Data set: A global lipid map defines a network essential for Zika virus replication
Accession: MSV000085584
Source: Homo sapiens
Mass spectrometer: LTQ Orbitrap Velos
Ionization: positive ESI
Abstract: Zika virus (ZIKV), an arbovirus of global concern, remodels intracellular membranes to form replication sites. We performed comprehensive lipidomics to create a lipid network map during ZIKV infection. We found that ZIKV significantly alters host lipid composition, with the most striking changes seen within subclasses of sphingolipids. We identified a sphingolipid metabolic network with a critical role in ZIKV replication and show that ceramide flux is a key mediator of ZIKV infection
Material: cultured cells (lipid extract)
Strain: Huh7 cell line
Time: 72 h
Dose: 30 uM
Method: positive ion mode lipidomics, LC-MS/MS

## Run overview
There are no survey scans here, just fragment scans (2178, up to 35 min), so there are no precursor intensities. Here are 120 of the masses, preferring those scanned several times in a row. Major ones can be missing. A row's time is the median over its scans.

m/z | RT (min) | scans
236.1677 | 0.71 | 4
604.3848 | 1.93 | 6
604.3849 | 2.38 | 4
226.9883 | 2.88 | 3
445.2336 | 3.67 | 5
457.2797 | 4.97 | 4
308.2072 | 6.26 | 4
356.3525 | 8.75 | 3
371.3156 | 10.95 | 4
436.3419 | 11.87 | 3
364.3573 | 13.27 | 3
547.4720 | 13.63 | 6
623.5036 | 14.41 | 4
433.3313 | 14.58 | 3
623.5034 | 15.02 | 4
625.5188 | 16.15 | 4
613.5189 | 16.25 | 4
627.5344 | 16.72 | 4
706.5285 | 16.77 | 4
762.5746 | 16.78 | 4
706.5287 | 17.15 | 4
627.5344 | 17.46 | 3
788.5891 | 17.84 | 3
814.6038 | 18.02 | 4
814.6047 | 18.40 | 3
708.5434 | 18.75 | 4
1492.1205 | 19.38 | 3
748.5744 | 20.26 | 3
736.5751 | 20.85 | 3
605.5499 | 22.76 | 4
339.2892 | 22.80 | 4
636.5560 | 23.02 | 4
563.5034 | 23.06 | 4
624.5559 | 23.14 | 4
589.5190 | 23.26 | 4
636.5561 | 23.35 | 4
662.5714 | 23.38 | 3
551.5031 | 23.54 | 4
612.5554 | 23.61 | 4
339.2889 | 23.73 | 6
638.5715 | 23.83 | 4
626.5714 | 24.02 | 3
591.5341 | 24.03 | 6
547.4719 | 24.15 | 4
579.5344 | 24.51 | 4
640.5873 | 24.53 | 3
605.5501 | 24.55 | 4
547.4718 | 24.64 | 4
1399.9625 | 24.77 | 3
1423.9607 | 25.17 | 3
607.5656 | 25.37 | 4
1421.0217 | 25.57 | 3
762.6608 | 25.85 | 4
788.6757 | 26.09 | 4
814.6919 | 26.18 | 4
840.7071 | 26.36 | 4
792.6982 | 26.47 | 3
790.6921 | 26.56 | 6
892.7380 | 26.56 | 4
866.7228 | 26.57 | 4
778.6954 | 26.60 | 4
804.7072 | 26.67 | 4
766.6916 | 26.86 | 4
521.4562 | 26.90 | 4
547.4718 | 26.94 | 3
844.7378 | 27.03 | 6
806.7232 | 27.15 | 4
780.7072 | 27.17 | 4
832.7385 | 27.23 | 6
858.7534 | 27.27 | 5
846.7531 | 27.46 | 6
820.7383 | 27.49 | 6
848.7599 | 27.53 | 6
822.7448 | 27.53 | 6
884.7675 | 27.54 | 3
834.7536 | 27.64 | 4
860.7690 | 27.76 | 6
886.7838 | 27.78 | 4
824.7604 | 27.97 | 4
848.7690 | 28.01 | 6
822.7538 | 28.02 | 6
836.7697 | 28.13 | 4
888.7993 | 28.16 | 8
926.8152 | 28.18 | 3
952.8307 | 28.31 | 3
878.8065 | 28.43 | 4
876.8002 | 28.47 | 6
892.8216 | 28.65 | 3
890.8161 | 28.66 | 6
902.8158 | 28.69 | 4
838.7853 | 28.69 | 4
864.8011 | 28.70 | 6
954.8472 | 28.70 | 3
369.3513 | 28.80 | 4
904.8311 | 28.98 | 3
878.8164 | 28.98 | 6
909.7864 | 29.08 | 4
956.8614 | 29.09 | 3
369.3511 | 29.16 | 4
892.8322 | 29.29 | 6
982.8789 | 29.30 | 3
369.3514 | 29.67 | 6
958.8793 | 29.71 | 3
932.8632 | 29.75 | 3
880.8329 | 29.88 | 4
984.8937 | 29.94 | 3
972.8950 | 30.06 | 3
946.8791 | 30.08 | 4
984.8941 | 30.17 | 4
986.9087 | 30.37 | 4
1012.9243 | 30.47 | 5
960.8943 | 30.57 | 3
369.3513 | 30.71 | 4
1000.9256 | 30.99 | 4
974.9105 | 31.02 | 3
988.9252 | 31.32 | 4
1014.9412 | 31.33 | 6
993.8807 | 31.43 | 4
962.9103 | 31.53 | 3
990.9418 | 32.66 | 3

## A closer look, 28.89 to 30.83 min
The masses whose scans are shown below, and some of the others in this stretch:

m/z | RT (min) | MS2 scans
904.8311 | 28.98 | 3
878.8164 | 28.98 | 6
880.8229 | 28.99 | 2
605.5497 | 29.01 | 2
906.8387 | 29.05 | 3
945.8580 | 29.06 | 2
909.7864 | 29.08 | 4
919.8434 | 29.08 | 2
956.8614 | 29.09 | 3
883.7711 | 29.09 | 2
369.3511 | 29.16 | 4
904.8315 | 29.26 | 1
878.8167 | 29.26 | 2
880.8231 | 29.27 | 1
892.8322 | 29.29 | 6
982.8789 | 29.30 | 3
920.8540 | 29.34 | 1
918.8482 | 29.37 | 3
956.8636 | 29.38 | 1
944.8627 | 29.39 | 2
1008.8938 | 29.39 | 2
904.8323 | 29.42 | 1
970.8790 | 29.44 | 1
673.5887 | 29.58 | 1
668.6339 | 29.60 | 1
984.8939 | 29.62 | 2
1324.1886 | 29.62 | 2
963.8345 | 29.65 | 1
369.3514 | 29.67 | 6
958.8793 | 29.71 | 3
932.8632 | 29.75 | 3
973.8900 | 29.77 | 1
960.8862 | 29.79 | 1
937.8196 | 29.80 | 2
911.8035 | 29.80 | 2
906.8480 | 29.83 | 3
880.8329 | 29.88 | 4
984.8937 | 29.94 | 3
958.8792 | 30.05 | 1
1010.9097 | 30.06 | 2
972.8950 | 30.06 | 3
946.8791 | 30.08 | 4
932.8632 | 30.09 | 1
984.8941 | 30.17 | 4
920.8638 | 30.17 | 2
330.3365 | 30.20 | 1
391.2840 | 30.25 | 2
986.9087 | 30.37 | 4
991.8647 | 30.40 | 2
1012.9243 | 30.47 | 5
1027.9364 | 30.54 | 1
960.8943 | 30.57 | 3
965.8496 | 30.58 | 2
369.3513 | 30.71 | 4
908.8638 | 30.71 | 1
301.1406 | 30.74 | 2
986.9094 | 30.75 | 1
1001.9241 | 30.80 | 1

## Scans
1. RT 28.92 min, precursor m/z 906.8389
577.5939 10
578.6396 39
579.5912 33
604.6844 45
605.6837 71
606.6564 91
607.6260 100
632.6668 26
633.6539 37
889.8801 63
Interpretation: Best ion formula, uncertain: C57H110NO6+. What was isolated is the M+2 isotope of that ion.

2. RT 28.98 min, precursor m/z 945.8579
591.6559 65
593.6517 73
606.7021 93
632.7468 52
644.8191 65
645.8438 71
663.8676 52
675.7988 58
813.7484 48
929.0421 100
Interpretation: Best ion formula, uncertain: C59H113N2O6+. This ion alone may not settle the call.

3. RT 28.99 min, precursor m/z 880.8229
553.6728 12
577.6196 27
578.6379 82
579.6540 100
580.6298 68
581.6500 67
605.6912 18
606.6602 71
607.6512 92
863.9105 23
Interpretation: Best ion formula, uncertain: C55H108NO6+. What was isolated is the M+2 isotope of that ion.

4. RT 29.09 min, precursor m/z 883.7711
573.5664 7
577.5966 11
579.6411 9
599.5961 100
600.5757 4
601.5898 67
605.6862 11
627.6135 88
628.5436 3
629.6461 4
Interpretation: Likely formula C55H104O6 ([M+Na]+, ion C55H104NaO6+). Likely class: Glycerolipids. This scan alone may not settle the call.
Annotated peaks: 599.5961 = C38H79O4+

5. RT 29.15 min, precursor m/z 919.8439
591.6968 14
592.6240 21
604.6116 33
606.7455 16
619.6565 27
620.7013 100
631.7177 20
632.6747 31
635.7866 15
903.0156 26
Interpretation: Best ion formula, uncertain: C57H111N2O6+. This ion alone may not settle the call.

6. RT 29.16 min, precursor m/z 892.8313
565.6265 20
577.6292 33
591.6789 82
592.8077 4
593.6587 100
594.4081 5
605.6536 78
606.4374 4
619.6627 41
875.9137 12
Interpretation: Best ion formula, uncertain: C56H110NO6+.
Annotated peaks: 565.6265 = C39H81O+ | 577.6292 = C40H81O+ | 591.6789 = C42H87+ | 593.6587 = C41H85O+

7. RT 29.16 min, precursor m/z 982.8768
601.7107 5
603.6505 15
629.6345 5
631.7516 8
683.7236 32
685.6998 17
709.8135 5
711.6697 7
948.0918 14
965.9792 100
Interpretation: Best ion formula, uncertain: C63H116NO6+. This scan alone may not settle the call. Much of the strong signal is not assigned to this ion.

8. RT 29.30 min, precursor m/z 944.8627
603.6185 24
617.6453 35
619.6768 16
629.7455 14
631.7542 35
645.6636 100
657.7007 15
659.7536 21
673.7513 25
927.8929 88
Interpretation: Best ion formula, uncertain: C60H114NO6+.

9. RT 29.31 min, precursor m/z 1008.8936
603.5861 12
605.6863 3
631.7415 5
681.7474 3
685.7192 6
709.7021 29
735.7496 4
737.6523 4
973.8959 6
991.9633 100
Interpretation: Best ion formula, uncertain: C65H118NO6+. Much of the strong signal is not assigned to this ion.

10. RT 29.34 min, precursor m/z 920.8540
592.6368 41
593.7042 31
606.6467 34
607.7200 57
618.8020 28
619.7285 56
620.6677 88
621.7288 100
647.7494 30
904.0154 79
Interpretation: Best ion formula, uncertain: C58H112NO6+. What was isolated is the M+2 isotope of that ion.

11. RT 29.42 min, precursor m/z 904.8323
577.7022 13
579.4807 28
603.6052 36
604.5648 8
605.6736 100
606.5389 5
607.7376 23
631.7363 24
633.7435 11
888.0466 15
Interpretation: Best ion formula, uncertain: C57H110NO6+.

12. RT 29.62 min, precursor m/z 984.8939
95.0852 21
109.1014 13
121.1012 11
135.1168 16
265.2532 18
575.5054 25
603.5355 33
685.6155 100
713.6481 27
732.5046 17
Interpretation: triacylglycerol; TG 60:4; C63H114O6; [M+NH4]+.
Annotated peaks: 95.0852 = C7H11+ | 109.1014 = C8H13+ | 121.1012 = C9H13+ | 135.1168 = C10H15+ | 265.2532 = C18H33O+ | 575.5054 = C37H67O4+ | 603.5355 = C39H71O4+ | 685.6155 = C45H81O4+

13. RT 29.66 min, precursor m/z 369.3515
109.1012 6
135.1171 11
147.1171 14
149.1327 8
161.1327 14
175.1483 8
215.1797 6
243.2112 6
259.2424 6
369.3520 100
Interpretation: Ion formula C27H45+; adduct and structure open. Likely class: Steroids and steroid derivatives.
Annotated peaks: 109.1012 = C8H13+ | 135.1171 = C10H15+ | 147.1171 = C11H15+ | 149.1327 = C11H17+ | 161.1327 = C12H17+ | 175.1483 = C13H19+ | 215.1797 = C16H23+ | 243.2112 = C18H27+ | 259.2424 = C19H31+ | 369.3520 = precursor

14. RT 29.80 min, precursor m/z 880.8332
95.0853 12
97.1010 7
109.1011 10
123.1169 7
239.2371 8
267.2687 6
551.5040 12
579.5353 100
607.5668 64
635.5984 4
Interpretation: triacylglycerol; TG 52:0; C55H106O6; [M+NH4]+.
Annotated peaks: 95.0853 = C7H11+ | 97.1010 = C7H13+ | 109.1011 = C8H13+ | 123.1169 = C9H15+ | 239.2371 = C16H31O+ | 267.2687 = C18H35O+ | 551.5040 = C35H67O4+ | 579.5353 = C37H71O4+ | 607.5668 = C39H75O4+

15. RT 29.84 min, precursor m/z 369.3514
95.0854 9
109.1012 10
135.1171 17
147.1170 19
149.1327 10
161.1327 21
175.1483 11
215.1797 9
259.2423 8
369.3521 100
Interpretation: Ion formula C27H45+; adduct and structure open. Likely class: Steroids and steroid derivatives.
Annotated peaks: 95.0854 = C7H11+ | 109.1012 = C8H13+ | 135.1171 = C10H15+ | 147.1170 = C11H15+ | 149.1327 = C11H17+ | 161.1327 = C12H17+ | 175.1483 = C13H19+ | 215.1797 = C16H23+ | 259.2423 = C19H31+ | 369.3521 = precursor

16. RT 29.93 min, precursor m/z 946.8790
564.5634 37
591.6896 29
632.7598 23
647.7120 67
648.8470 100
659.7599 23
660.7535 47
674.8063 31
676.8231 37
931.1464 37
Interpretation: Best ion formula, uncertain: C60H116NO6+.

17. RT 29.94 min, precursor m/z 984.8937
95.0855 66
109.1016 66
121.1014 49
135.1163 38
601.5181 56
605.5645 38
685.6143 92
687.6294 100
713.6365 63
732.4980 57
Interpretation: Level 3: TG 60:4 | C63H114O6 | [M+NH4]+. Sum composition; the individual chains are not resolved.
Annotated peaks: 95.0855 = C7H11+ | 109.1016 = C8H13+ | 121.1014 = C9H13+ | 135.1163 = C10H15+ | 601.5181 = C39H69O4+ | 685.6143 = C45H81O4+ | 687.6294 = C45H83O4+

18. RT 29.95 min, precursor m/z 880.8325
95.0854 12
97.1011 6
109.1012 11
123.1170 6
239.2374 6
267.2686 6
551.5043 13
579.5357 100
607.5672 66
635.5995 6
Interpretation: [M+NH4]+ of TG 52:0, C55H106O6 (rule-based lipid annotation).
Annotated peaks: 95.0854 = C7H11+ | 97.1011 = C7H13+ | 109.1012 = C8H13+ | 123.1170 = C9H15+ | 239.2374 = C16H31O+ | 267.2686 = C18H35O+ | 551.5043 = C35H67O4+ | 579.5357 = C37H71O4+ | 607.5672 = C39H75O4+ | 635.5995 = C41H79O4+

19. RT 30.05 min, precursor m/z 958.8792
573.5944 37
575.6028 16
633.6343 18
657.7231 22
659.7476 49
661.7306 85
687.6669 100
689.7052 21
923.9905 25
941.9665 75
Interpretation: Ion formula C61H116NO6+; adduct and structure open.

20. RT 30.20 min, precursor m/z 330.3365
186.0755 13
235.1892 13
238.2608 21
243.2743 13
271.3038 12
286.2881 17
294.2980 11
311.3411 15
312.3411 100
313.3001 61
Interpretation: Best ion formula, uncertain: C20H44NO2+. Much of the strong signal is not assigned to this ion.

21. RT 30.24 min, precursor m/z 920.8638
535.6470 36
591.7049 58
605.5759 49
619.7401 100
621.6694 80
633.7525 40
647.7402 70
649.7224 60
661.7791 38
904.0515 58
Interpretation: Best ion formula, uncertain: C58H114NO6+.

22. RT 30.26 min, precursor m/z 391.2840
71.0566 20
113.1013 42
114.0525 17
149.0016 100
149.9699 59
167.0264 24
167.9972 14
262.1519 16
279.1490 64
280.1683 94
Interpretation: Best ion formula, uncertain: C24H39O4+. This scan alone may not settle the call. Much of the strong signal is not assigned to this ion.

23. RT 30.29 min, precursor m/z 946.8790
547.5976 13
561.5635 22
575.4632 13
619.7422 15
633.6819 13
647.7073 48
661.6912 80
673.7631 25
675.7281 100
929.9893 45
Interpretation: Best ion formula, uncertain: C60H116NO6+.

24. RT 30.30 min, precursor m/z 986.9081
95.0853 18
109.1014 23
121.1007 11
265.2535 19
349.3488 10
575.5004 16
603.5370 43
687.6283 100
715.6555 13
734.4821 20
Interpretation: Level 3: TG 60:3 | C63H116O6 | [M+NH4]+.
Annotated peaks: 95.0853 = C7H11+ | 109.1014 = C8H13+ | 121.1007 = C9H13+ | 265.2535 = C18H33O+ | 603.5370 = C39H71O4+ | 687.6283 = C45H83O4+

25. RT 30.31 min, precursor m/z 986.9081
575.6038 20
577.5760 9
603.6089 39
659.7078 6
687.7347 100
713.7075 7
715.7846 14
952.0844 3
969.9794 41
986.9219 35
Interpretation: Best ion formula, uncertain: C63H120NO6+.

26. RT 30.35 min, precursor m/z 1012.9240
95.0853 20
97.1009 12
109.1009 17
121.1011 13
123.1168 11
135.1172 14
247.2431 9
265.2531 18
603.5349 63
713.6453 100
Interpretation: [M+NH4]+ of TG 62:4, C65H118O6 (rule-based lipid annotation).
Annotated peaks: 95.0853 = C7H11+ | 97.1009 = C7H13+ | 109.1009 = C8H13+ | 121.1011 = C9H13+ | 123.1168 = C9H15+ | 135.1172 = C10H15+ | 247.2431 = C18H31+ | 265.2531 = C18H33O+ | 603.5349 = C39H71O4+ | 713.6453 = C47H85O4+

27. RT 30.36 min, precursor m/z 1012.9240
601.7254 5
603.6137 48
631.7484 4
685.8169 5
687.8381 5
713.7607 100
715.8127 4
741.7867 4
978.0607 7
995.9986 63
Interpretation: Ion formula C65H122NO6+; adduct and structure open. This scan alone may not settle the call.

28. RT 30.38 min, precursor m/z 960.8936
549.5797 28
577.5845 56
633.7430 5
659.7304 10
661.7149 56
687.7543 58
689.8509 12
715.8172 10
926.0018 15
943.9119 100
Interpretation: Best ion formula, uncertain: C61H118NO6+.

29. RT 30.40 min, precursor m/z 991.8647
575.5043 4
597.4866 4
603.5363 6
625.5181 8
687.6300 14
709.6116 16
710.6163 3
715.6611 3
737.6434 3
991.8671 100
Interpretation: Appears at about the same time as scan 24, and together they fit one molecule, C63H116O6, as [M+NH4]+ there and [M+Na]+ here. That would make the ion C63H116NaO6+.
Annotated peaks: 575.5043 = C37H67O4+ | 603.5363 = C39H71O4+ | 687.6300 = C45H83O4+ | 715.6611 = C47H87O4+ | 991.8671 = precursor

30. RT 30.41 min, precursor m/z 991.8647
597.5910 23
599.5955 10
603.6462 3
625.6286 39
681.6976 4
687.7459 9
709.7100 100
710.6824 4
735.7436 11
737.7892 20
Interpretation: Appears at about the same time as scan 24, and together they fit one molecule, C63H116O6, as [M+NH4]+ there and [M+Na]+ here. The ion is then C63H116NaO6+.
Annotated peaks: 599.5955 = C38H79O4+ | 709.7100 = C46H93O4+

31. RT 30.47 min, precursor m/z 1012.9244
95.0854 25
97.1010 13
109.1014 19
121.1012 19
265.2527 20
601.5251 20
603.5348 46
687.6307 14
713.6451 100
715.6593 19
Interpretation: Lipid: TG 62:4 (C65H118O6, [M+NH4]+).
Annotated peaks: 95.0854 = C7H11+ | 97.1010 = C7H13+ | 109.1014 = C8H13+ | 121.1012 = C9H13+ | 265.2527 = C18H33O+ | 603.5348 = C39H71O4+ | 687.6307 = C45H83O4+ | 713.6451 = C47H85O4+ | 715.6593 = C47H87O4+

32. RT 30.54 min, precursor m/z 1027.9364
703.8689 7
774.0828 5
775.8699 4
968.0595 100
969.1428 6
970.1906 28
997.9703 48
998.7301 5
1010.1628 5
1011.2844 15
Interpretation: Best ion formula, uncertain: C65H123N2O6+. This ion alone may not settle the call.

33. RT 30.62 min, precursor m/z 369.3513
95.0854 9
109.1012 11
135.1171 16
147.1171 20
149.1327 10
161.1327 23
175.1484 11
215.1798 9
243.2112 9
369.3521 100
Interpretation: Ion formula C27H45+; adduct and structure open. Likely class: Steroids and steroid derivatives.
Annotated peaks: 95.0854 = C7H11+ | 109.1012 = C8H13+ | 135.1171 = C10H15+ | 147.1171 = C11H15+ | 149.1327 = C11H17+ | 161.1327 = C12H17+ | 175.1484 = C13H19+ | 215.1798 = C16H23+ | 243.2112 = C18H27+ | 369.3521 = precursor

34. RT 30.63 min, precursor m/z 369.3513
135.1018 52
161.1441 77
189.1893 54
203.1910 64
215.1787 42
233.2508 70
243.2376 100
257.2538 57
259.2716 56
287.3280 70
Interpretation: Ion formula C27H45+; adduct and structure open. This scan alone may not settle the call. Much of the strong signal is not assigned to this ion.

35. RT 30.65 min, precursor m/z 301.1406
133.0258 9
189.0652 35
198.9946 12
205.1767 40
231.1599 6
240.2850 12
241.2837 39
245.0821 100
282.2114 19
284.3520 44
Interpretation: Best ion formula, uncertain: C16H22NaO4+. This scan alone may not settle the call. Much of the strong signal is not assigned to this ion.

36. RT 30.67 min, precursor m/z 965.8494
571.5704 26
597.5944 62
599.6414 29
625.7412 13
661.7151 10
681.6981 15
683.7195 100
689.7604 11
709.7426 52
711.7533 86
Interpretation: Best ion formula, uncertain: C61H114NaO6+. This ion alone may not settle the call.

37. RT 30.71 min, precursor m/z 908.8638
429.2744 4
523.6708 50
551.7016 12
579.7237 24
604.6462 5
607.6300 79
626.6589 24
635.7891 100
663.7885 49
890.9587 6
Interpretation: Best ion formula, uncertain: C57H114NO6+.

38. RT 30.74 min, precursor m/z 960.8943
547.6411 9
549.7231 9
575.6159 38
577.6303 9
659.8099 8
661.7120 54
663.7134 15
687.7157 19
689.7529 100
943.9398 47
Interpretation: Ion formula C61H118NO6+; adduct and structure open. Likely class: Glycerolipids.
Annotated peaks: 577.6303 = C40H81O+ | 689.7529 = C48H97O+

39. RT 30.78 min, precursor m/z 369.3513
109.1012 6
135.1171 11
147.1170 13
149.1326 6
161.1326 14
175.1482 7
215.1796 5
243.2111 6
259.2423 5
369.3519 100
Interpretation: Ion formula C27H45+; adduct and structure open. Likely class: Steroids and steroid derivatives.
Annotated peaks: 109.1012 = C8H13+ | 135.1171 = C10H15+ | 147.1170 = C11H15+ | 149.1326 = C11H17+ | 161.1326 = C12H17+ | 175.1482 = C13H19+ | 215.1796 = C16H23+ | 243.2111 = C18H27+ | 259.2423 = C19H31+ | 369.3519 = precursor

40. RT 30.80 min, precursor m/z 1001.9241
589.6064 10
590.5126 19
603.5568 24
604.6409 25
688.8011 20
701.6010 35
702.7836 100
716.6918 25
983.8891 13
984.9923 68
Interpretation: Best ion formula, uncertain: C63H121N2O6+. This ion alone may not settle the call.
Annotated peaks: 590.5126 = C37H68NO4+ | 603.5568 = C36H75O6+ | 604.6409 = C41H82NO+ | 702.7836 = C49H100N+ | 716.6918 = C47H90NO3+ | 983.8891 = C63H117NO6+•

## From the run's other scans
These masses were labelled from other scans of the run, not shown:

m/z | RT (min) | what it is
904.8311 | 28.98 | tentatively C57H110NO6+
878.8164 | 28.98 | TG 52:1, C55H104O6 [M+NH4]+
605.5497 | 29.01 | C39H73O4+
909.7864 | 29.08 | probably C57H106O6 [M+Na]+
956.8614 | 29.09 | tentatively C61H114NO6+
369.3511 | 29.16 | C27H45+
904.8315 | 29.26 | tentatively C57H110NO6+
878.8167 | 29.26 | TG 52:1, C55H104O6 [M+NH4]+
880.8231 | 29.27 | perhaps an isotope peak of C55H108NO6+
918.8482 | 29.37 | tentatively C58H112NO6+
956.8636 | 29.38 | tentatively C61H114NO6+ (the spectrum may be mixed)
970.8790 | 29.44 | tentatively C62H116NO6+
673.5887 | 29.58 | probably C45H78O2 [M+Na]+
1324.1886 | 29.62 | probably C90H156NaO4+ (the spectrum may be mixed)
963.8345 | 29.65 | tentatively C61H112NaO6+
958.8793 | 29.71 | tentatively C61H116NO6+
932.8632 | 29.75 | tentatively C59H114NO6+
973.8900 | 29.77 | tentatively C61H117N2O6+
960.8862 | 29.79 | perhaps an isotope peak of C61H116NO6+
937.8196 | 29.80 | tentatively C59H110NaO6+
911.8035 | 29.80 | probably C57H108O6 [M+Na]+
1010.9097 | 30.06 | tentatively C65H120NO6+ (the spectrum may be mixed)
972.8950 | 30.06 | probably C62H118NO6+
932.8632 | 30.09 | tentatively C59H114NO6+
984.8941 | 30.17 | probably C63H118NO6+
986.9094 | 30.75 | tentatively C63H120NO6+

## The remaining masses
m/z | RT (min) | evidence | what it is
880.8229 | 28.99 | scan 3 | perhaps an isotope peak of C55H108NO6+
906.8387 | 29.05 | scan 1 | perhaps an isotope peak of C57H110NO6+
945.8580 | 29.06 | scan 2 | tentatively C59H113N2O6+
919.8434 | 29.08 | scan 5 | tentatively C57H111N2O6+
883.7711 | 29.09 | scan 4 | probably C55H104O6 [M+Na]+
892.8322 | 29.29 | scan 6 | tentatively C56H110NO6+
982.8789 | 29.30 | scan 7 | tentatively C63H116NO6+ (the spectrum may be mixed)
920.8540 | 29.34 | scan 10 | perhaps an isotope peak of C58H112NO6+
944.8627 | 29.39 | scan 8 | tentatively C60H114NO6+
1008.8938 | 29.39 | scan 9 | tentatively C65H118NO6+ (the spectrum may be mixed)
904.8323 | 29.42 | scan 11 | tentatively C57H110NO6+
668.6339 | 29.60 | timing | probably [M+NH4]+ of the molecule that gives 673.5887 (C45H78O2)
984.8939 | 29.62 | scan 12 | TG 60:4, C63H114O6 [M+NH4]+
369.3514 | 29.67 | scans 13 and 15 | C27H45+
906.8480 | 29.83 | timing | probably [M+NH4]+ of the molecule that gives 911.8035 (C57H108O6)
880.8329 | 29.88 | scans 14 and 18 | TG 52:0, C55H106O6 [M+NH4]+
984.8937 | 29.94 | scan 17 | TG 60:4, C63H114O6 [M+NH4]+
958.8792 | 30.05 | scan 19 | probably C61H116NO6+
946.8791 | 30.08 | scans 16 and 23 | tentatively C60H116NO6+
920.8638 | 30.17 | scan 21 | tentatively C58H114NO6+
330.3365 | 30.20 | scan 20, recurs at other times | tentatively C20H44NO2+ (the spectrum may be mixed) (perhaps background, or a peak's tail)
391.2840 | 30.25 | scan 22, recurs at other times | tentatively C24H39O4+ (the spectrum may be mixed) (perhaps background, or a peak's tail)
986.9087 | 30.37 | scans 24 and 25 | TG 60:3, C63H116O6 [M+NH4]+
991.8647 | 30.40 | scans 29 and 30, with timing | probably [M+Na]+ of the molecule that gives 986.9087 (TG 60:3)
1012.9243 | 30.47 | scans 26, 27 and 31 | TG 62:4, C65H118O6 [M+NH4]+
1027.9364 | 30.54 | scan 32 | tentatively C65H123N2O6+
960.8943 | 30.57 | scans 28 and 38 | tentatively C61H118NO6+
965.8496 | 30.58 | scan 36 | tentatively C61H114NaO6+
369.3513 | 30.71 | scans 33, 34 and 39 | C27H45+
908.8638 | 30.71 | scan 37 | tentatively C57H114NO6+
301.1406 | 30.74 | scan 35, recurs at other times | tentatively C16H22NaO4+ (the spectrum may be mixed) (perhaps background, or a peak's tail)
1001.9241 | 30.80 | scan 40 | tentatively C63H121N2O6+

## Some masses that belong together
- At 29.58 min, 2 masses probably come from one molecule, C45H78O2: 673.5887 [M+Na]+ and 668.6339 [M+NH4]+.
- At 29.80 min, 2 masses probably come from one molecule, C57H108O6: 911.8035 [M+Na]+ and 906.8480 [M+NH4]+.
- At 30.37 min, 2 masses probably come from one molecule, TG 60:3 (C63H116O6): 986.9087 [M+NH4]+ and 991.8647 [M+Na]+.